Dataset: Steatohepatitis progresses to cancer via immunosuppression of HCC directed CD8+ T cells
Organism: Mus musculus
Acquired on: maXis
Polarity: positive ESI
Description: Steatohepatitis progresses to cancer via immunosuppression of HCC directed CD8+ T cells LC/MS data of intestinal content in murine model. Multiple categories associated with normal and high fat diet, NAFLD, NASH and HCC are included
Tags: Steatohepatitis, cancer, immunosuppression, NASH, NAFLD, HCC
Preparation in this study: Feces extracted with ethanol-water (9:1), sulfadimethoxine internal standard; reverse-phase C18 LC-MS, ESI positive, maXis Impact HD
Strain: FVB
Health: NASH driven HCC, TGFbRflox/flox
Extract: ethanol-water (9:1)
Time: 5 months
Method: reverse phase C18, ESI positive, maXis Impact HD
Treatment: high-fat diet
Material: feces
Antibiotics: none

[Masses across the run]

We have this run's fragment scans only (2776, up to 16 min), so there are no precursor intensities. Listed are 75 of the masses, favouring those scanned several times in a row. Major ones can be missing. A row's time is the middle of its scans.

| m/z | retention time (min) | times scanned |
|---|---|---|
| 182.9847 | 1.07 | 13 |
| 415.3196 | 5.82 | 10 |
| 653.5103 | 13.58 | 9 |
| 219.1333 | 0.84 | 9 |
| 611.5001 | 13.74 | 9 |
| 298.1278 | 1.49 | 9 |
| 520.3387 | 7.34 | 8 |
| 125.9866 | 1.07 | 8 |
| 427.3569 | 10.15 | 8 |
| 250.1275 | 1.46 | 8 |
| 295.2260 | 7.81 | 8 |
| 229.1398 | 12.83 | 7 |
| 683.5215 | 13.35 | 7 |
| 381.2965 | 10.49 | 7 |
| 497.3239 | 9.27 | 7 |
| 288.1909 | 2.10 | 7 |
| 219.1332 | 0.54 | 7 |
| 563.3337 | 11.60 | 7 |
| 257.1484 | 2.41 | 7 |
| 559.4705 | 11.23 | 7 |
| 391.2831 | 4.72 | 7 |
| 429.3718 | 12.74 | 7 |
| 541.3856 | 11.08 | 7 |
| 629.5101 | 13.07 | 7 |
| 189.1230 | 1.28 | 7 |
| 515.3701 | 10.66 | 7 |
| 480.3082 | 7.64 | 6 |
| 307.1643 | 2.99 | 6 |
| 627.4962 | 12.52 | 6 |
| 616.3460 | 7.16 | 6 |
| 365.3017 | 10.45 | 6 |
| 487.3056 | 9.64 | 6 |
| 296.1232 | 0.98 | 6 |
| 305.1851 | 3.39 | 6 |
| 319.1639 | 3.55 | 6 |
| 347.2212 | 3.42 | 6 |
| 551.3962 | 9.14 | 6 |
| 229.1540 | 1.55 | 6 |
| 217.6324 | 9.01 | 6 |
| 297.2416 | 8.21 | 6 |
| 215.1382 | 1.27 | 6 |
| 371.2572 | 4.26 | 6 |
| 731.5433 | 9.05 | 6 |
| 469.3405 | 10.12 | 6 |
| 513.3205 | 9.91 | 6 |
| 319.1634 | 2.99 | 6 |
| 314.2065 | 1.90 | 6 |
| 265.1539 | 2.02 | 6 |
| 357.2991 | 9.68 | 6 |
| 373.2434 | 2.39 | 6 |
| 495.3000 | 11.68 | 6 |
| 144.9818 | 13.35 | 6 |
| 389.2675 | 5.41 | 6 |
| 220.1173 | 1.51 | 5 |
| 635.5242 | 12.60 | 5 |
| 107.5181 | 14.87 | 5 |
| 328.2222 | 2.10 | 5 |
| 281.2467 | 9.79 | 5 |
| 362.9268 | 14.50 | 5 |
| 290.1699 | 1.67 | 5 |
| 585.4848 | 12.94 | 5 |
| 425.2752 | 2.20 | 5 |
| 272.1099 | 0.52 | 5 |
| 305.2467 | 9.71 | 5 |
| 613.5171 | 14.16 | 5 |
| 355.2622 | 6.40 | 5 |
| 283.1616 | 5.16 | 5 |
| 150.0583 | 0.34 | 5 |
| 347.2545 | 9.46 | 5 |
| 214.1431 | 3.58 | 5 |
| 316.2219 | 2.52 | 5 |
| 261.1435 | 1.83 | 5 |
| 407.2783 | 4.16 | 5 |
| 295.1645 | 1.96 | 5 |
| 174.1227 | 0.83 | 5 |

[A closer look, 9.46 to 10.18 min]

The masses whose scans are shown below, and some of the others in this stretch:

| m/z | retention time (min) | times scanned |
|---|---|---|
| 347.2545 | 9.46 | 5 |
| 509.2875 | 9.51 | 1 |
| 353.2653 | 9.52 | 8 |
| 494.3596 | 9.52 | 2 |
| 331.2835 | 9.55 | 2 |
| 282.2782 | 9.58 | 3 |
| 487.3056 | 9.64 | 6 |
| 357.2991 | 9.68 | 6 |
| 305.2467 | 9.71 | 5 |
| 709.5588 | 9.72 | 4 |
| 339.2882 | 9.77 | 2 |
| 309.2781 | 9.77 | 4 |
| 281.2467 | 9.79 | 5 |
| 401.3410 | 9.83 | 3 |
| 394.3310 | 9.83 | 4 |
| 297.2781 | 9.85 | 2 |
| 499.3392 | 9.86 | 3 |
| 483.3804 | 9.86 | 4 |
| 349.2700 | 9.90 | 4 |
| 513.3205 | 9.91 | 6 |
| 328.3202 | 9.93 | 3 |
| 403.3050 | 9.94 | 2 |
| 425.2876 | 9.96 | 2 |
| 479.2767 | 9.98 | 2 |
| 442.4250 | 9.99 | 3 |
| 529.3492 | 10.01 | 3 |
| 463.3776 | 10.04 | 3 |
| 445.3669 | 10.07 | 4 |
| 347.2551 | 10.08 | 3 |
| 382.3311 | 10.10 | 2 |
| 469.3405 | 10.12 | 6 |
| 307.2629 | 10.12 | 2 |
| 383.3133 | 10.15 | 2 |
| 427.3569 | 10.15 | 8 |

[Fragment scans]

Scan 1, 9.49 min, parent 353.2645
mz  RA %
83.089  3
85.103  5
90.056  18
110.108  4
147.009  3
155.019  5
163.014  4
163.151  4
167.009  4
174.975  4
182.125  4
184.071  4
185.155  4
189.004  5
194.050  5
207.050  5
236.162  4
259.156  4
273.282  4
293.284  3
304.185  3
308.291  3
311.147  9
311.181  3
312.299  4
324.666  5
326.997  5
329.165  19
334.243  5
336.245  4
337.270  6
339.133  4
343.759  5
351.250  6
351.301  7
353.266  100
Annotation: Composition C19H38NaO4+; not identified further. Another ion of the same compound would help confirm this.

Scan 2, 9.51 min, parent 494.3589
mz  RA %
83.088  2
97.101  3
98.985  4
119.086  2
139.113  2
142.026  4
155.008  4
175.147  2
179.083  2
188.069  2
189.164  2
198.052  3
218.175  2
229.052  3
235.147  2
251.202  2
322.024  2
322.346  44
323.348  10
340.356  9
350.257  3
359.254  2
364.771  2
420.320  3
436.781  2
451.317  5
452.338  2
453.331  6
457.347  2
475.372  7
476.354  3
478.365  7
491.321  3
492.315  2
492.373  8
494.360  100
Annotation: Probably LPE O-20:1, C25H52NO6P, as [M+H]+.
Assigned peaks:
  494.360 C25H53NO6P+ precursor
  453.331 C23H50O6P+ loss of C2H3N
  451.317 C23H48O6P+ loss of C2H5N
  340.356 C22H46NO+
  322.346 C22H44N+
  235.147 C18H19+
  218.175 C11H24NO3+
  198.052 C5H13NO5P+
  189.164 C14H21+
  188.069 C4H15NO5P+
  179.083 C7H16O3P+
  175.147 C13H19+
  142.026 C2H9NO4P+
  119.086 C9H11+
  98.985 H4O4P+
  97.101 C7H13+

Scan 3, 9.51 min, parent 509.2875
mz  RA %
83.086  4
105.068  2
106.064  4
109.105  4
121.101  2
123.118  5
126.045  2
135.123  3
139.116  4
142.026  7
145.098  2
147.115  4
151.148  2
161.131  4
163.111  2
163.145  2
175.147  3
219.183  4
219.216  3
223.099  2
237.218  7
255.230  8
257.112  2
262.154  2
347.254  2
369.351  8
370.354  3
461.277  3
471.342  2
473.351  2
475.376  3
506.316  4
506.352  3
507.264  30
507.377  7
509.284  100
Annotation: By mass alone: 151.148 C11H19+, 121.101 C9H13+, 83.086 C6H11+.

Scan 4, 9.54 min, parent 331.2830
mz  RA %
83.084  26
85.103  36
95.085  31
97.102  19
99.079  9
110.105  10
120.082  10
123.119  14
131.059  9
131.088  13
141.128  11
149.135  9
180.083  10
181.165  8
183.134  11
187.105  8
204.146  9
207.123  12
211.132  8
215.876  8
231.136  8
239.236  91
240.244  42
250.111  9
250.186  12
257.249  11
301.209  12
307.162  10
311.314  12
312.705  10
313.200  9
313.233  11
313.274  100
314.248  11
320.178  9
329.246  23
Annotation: Composition C19H39O4+; not identified further.
Assigned peaks:
  313.274 C19H37O3+ loss of H2O
  239.236 C16H31O+ loss of C3H8O3
  97.102 C7H13+
  95.085 C7H11+
  83.084 C6H11+

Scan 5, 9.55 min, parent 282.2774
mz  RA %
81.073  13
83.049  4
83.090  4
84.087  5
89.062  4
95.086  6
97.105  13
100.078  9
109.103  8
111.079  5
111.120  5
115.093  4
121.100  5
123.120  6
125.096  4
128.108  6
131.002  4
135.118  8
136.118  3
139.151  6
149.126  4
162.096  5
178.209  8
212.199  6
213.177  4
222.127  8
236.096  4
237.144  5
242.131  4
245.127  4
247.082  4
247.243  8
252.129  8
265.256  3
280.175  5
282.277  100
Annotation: By mass alone: 125.096 C8H13O+, 83.049 C5H7O+.

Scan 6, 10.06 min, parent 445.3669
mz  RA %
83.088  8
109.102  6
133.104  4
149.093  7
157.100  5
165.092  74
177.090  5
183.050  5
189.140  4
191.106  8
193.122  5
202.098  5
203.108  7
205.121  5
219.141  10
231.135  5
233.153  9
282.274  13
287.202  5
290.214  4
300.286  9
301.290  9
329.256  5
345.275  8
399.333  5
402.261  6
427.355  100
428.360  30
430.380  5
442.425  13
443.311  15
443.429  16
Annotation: Best ion formula, uncertain: C29H49O3+.

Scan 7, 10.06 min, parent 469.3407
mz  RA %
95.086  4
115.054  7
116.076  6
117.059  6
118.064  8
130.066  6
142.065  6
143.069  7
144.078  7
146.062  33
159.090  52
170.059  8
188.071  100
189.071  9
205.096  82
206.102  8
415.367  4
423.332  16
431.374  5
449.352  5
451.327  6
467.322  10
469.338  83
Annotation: By mass alone: 142.065 C10H8N+, 130.066 C9H8N+, 115.054 C9H7+.

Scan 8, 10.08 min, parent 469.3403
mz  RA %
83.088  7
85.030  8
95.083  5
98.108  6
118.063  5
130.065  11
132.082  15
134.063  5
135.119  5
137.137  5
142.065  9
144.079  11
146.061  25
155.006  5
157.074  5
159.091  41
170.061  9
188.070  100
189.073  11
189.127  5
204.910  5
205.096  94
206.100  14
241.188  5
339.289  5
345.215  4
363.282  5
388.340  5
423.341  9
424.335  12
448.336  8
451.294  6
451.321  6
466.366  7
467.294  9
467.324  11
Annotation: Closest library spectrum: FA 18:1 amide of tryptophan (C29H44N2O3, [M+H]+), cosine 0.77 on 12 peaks; too weak to name it. By mass alone: 159.091 C10H11N2+, 142.065 C10H8N+, 130.065 C9H8N+.

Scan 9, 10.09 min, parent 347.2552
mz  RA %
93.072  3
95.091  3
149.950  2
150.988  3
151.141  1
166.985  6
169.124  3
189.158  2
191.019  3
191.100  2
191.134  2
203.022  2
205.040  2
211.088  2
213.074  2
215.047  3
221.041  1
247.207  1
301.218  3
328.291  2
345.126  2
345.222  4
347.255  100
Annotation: Best ion formula, uncertain: C20H36NaO3+. This scan alone may not settle the call.

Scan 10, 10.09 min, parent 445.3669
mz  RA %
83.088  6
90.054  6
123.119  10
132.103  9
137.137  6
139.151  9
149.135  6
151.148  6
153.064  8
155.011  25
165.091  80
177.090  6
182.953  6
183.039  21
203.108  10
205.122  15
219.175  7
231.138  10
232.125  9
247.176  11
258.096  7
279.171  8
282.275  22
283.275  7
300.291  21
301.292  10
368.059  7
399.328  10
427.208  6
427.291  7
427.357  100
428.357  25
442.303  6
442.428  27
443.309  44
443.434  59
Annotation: Composition C29H49O3+; not identified further. Some main peaks are unassigned, so the spectrum may be mixed.

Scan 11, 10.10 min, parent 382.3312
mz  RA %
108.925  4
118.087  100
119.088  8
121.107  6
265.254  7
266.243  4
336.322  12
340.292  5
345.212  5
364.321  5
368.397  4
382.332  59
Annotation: Composition C23H44NO3+; not identified further. This scan alone may not settle the call.

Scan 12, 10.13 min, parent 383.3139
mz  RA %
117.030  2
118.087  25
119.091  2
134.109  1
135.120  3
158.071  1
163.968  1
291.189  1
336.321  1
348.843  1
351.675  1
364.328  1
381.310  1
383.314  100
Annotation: Best ion formula, uncertain: C23H43O4+.

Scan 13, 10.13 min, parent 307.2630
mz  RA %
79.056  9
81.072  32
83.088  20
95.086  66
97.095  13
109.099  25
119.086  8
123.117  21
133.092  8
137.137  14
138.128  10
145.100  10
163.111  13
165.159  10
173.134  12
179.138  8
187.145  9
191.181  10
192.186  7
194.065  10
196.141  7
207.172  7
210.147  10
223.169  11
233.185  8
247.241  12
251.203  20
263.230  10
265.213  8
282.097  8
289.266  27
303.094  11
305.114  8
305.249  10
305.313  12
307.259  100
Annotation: By mass alone: 123.117 C9H15+.

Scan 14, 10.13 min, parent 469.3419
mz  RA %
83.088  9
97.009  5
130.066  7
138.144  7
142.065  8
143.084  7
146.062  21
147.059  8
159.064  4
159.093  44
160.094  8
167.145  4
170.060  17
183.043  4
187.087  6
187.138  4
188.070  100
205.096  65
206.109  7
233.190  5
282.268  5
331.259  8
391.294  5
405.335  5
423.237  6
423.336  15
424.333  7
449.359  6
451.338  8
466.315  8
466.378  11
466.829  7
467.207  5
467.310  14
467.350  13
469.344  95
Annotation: Probably FA 18:1 amide of tryptophan, C29H44N2O3, as [M+H]+.

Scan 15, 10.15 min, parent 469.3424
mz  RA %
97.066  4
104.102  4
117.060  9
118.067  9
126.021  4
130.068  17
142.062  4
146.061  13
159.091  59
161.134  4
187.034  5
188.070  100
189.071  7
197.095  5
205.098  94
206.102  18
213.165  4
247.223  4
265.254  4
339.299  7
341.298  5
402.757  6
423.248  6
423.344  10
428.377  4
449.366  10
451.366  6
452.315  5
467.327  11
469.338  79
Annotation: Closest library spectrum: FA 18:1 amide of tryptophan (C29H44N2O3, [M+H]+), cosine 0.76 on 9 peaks; too weak to name it. By mass alone: 159.091 C10H11N2+.

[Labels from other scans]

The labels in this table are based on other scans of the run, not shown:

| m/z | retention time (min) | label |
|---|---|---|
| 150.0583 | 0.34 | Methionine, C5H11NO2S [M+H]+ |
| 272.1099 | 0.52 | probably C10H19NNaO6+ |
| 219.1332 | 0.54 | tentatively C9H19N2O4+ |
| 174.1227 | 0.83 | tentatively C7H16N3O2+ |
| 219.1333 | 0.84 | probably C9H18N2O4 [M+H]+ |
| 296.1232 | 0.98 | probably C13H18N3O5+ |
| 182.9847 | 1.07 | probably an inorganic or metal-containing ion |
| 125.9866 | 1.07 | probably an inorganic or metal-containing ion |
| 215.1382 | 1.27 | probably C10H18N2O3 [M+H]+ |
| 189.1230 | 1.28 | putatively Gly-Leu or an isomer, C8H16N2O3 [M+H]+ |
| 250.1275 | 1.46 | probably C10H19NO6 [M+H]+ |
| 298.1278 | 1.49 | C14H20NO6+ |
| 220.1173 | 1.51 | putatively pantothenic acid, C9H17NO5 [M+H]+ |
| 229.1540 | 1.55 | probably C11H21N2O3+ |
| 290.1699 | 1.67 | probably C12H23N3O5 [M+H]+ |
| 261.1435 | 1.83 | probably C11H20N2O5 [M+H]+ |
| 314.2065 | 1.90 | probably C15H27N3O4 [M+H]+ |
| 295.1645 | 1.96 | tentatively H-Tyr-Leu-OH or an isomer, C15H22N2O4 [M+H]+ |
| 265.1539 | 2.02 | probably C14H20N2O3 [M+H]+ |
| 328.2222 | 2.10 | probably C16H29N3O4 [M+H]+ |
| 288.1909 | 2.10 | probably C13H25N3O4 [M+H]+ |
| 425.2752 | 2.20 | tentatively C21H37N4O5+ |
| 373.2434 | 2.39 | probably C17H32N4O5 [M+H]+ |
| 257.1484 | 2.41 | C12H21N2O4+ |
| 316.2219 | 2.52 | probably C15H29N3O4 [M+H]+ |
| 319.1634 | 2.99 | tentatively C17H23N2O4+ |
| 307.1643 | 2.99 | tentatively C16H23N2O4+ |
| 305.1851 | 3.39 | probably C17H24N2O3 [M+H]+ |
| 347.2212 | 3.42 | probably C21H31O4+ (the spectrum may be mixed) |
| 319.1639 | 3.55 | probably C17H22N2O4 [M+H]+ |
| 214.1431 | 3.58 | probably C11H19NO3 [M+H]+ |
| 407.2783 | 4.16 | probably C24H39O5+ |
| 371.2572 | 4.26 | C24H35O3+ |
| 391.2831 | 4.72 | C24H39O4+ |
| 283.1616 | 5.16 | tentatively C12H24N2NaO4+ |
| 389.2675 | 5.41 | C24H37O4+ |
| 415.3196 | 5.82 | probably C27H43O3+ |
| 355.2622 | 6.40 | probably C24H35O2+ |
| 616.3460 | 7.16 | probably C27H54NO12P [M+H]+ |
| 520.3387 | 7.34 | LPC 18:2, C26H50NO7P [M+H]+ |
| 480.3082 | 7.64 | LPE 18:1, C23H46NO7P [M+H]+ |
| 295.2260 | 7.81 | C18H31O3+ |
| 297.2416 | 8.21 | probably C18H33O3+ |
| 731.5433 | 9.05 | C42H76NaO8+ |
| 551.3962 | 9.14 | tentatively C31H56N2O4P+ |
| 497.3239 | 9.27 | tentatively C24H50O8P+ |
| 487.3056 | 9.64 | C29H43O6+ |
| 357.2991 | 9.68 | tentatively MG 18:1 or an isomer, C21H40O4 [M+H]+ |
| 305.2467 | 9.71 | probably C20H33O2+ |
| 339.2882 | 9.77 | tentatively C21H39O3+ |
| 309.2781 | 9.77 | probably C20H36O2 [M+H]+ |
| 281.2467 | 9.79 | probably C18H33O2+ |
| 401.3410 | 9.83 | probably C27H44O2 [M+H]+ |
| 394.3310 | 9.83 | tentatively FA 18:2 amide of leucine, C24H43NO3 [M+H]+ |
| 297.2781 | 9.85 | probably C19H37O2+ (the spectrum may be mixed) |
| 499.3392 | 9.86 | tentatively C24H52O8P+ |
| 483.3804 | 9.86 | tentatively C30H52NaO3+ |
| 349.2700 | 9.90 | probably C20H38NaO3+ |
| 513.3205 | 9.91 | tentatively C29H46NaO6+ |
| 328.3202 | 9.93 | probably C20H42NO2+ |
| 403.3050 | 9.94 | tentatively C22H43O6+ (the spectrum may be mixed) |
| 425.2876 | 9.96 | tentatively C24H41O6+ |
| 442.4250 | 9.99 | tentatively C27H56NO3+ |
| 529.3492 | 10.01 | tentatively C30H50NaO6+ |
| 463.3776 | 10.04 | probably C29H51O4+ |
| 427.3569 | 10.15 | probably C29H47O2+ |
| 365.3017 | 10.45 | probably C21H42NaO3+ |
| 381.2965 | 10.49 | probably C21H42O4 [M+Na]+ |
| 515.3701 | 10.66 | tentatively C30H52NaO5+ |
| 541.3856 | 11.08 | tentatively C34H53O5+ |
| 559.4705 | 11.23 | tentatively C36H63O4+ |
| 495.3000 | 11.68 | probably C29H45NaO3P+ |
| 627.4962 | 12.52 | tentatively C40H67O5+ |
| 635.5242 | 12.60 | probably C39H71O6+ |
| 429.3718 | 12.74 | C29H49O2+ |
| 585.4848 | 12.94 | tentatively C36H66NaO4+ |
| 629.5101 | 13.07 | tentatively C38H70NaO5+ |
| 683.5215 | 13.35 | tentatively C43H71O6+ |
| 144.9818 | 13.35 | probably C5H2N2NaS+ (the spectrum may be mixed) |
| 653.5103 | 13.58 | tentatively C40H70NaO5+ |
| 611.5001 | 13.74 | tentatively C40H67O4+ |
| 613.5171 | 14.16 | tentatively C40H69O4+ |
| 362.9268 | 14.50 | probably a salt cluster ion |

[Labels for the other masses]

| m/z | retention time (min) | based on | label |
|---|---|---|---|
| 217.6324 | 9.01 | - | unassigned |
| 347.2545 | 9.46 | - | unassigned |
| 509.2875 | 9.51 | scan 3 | unassigned |
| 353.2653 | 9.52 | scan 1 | probably C19H38NaO4+ |
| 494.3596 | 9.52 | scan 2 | likely LPE O-20:1, C25H52NO6P [M+H]+ |
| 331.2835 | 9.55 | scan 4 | C19H39O4+ |
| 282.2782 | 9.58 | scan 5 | unassigned |
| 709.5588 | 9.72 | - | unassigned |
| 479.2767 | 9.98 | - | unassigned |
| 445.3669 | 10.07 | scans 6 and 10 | tentatively C29H49O3+ |
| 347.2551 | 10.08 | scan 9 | tentatively C20H36NaO3+ |
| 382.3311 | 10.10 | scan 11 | probably C23H44NO3+ |
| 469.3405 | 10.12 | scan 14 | likely FA 18:1 amide of tryptophan, C29H44N2O3 [M+H]+ |
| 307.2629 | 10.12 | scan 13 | unassigned |
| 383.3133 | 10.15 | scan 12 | tentatively C23H43O4+ |
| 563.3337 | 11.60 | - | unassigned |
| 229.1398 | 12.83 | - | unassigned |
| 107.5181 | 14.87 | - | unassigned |